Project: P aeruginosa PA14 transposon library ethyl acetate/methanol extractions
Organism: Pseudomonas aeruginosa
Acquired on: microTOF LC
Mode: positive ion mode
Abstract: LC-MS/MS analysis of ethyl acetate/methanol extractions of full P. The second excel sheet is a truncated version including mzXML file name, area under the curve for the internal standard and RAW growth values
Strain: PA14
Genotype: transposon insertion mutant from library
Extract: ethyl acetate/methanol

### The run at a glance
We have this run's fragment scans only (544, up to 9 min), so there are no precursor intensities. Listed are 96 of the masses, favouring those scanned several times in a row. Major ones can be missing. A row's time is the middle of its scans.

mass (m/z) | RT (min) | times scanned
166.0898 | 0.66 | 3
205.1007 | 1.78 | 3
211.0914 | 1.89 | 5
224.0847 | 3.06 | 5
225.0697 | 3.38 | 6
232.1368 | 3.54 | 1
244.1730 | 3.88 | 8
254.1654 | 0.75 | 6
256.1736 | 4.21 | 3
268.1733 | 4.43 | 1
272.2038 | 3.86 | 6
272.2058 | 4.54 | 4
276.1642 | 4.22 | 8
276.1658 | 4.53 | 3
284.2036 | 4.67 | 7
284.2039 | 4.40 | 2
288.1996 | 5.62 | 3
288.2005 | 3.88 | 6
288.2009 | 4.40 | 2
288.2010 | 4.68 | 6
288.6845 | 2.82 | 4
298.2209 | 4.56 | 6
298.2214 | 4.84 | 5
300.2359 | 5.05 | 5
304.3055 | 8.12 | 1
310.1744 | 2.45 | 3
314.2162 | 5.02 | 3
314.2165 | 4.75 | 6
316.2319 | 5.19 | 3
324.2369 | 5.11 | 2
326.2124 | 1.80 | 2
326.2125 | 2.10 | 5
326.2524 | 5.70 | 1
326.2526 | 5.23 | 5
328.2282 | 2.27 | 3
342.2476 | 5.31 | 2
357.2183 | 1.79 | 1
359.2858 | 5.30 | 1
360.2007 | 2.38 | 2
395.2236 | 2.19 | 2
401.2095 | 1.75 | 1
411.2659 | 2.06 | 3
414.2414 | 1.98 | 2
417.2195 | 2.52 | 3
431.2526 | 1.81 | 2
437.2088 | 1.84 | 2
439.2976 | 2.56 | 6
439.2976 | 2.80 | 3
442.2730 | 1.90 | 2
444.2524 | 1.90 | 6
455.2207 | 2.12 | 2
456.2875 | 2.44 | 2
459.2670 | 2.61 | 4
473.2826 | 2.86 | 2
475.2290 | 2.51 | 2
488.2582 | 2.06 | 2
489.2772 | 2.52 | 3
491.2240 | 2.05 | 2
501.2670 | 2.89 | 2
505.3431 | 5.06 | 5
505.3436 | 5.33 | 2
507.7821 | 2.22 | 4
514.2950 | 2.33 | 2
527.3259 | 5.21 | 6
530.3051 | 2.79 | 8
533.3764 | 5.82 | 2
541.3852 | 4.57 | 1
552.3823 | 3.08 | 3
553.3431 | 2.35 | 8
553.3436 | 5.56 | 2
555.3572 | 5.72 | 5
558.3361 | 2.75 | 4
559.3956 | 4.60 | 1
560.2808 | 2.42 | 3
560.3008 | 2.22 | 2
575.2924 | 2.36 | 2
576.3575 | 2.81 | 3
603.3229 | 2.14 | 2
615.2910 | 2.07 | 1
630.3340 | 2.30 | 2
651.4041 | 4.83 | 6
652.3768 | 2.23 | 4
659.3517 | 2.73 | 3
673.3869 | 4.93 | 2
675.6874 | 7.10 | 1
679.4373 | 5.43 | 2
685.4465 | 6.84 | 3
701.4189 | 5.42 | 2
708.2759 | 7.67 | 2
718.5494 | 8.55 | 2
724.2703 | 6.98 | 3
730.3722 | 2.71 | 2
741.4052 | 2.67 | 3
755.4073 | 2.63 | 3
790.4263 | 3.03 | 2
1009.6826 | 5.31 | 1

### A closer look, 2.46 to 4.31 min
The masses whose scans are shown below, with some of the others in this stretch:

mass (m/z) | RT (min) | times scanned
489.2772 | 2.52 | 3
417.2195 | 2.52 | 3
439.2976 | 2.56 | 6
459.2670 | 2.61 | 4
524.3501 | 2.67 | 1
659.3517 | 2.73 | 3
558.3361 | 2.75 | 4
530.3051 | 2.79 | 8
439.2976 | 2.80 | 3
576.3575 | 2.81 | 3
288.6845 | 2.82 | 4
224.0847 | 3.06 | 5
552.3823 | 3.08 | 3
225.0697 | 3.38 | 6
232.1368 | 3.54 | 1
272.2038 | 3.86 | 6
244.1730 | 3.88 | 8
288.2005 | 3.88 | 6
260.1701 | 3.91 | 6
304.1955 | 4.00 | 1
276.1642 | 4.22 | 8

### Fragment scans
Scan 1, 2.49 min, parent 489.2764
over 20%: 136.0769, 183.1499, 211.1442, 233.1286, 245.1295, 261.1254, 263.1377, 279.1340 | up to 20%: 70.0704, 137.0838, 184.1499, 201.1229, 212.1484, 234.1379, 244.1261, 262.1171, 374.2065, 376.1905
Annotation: Ion C25H37N4O6+, likely [M+H]+ of C25H36N4O6; structure open. A better scan would help confirm this.
Fragment ions:
136.0769 = C8H10NO+
183.1499 = C10H19N2O+
201.1229 = C9H17N2O3+
211.1442 = C11H19N2O2+
233.1286 = C13H17N2O2+
262.1171 = C13H16N3O3+
279.1340 = C14H19N2O4+
374.2065 = C20H28N3O4+
Chance of each structure for C25H36N4O6 [M+H]+:
CC(C)CC(N)C(=O)N1CCCC1C(=O)NC(Cc1ccc(O)cc1)C(=O)N1CCCC1C(=O)O (0.21)
CCC(C)C(N)C(=O)N1CCCC1C(=O)NC(Cc1ccc(O)cc1)C(=O)N1CCCC1C(=O)O (in silico) (0.03)
none of these (0.76)

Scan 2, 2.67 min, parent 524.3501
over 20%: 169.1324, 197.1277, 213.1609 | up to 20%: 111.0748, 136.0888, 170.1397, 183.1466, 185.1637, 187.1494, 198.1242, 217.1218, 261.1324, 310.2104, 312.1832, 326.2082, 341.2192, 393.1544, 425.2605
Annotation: Ion C26H46N5O6+, likely [M+H]+ of C26H45N5O6; structure open. A better scan would help confirm this.
Fragment ions:
169.1324 = C9H17N2O+
170.1397 = C7H16N5+
185.1637 = C10H21N2O+
187.1494 = C14H19+
197.1277 = C10H17N2O2+
198.1242 = C9H16N3O2+
213.1609 = C11H21N2O2+
217.1218 = C14H17O2+
312.1832 = C16H26NO5+
326.2082 = C16H28N3O4+
341.2192 = C16H29N4O4+
425.2605 = C22H37N2O6+ (C4H9N3 lost)
Chance of each structure for C26H45N5O6 [M+H]+:
CC(C)CC(NC(=O)C(N)C(C)C)C(=O)N1CCCC1C(=O)NC(C(=O)N1CCCC1C(=O)O)C(C)C (0.43)
none of these (0.57)

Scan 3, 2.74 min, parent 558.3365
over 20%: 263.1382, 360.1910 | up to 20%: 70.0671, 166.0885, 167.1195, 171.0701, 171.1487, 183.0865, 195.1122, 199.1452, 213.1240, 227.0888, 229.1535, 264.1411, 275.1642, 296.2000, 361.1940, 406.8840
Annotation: Likely CC(C)C(N)C(=O)NC(C(=O)N1CCCC1C(=O)N1CCCC1C(=O)NC(Cc1ccccc1)C(=O)O)C(C)C or a close isomer (C29H43N5O6, [M+H]+).
Fragment ions:
171.1487 = C9H19N2O+
195.1122 = C10H15N2O2+
199.1452 = C10H19N2O2+
213.1240 = C10H17N2O3+
229.1535 = C11H21N2O3+
263.1382 = C14H19N2O3+

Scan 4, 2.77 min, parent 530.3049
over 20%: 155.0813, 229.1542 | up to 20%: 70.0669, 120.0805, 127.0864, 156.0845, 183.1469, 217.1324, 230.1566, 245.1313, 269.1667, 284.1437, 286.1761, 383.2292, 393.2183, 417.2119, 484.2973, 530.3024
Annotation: [M+H]+ of C27H39N5O6; a weak lead is CCC(C)C(NC(=O)C1CCCN1C(=O)CNC(=O)C1CCCN1C(=O)C(N)Cc1ccccc1)C(=O)O or something close to it.
Fragment ions:
70.0669 = C4H8N+
120.0805 = C8H10N+
127.0864 = C6H11N2O+
155.0813 = C7H11N2O2+
217.1324 = C13H17N2O+
229.1542 = C11H21N2O3+
284.1437 = C21H18N+
286.1761 = C13H24N3O4+
484.2973 = C26H38N5O4+ (CH2O2 lost)
530.3024 = precursor
Chance of each structure for C27H39N5O6 [M+H]+:
CCC(C)C(NC(=O)C1CCCN1C(=O)CNC(=O)C1CCCN1C(=O)C(N)Cc1ccccc1)C(=O)O (0.36)
CC(C)CC(NC(=O)C1CCCN1C(=O)CNC(=O)C1CCCN1C(=O)C(N)Cc1ccccc1)C(=O)O (in silico) (0.08)
CCC(C)C(NC(=O)C1CCCN1C(=O)C(Cc1ccccc1)NC(=O)C1CCCN1C(=O)CN)C(=O)O (0.04)
none of these (0.52)

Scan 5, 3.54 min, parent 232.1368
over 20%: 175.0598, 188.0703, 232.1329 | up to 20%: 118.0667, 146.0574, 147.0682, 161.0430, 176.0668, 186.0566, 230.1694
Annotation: Likely calcium adduct ion: CaC13H22N+. A better scan would help confirm this.

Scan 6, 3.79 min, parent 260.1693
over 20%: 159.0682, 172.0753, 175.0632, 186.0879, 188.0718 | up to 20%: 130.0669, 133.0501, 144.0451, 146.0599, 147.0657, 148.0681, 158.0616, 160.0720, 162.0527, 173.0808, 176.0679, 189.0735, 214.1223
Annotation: Likely calcium adduct ion: CaC15H26N+.

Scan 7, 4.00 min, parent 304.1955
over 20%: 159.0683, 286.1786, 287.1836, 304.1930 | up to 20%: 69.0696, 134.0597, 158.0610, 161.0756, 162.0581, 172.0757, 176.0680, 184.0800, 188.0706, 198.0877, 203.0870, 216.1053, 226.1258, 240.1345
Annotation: Tentative composition C18H26NO3+.
Fragment ions:
69.0696 = C5H9+
134.0597 = C8H8NO+
158.0610 = C10H8NO+
172.0757 = C11H10NO+
188.0706 = C11H10NO2+
286.1786 = C18H24NO2+ (H2O lost)
304.1930 = precursor

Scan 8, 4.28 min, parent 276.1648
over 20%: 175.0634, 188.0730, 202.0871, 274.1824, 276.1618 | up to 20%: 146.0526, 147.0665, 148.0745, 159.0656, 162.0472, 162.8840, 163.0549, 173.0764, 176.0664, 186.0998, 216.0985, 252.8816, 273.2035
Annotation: Likely calcium adduct ion: CaC15H26NO+. A better scan would help confirm this.

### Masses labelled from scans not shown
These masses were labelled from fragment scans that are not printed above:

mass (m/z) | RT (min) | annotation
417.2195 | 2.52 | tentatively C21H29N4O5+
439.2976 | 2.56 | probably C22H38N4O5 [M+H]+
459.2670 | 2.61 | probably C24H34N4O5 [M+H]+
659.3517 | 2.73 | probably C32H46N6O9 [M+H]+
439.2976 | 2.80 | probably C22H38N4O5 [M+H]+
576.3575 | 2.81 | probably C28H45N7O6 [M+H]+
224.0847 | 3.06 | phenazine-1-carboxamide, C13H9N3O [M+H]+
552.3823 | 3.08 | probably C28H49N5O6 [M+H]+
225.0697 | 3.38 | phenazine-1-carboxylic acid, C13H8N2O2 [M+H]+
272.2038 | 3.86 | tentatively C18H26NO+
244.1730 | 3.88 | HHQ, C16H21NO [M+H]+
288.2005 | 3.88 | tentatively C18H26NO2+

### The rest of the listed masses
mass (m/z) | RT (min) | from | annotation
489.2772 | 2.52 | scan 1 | probably C25H36N4O6 [M+H]+
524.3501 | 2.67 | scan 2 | probably C26H45N5O6 [M+H]+
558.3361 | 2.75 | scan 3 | likely CC(C)C(N)C(=O)NC(C(=O)N1CCCC1C(=O)N1CCCC1C(=O)NC(Cc1ccccc1)C(=O)O)C(C)C or an isomer, C29H43N5O6 [M+H]+
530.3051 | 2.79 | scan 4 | tentatively CCC(C)C(NC(=O)C1CCCN1C(=O)CNC(=O)C1CCCN1C(=O)C(N)Cc1ccccc1)C(=O)O or an isomer, C27H39N5O6 [M+H]+
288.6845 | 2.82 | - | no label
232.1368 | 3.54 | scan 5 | probably a calcium adduct ion
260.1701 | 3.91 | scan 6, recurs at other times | probably a calcium adduct ion (perhaps background, or a peak's tail)
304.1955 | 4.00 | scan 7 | tentatively C18H26NO3+
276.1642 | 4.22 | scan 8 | probably a calcium adduct ion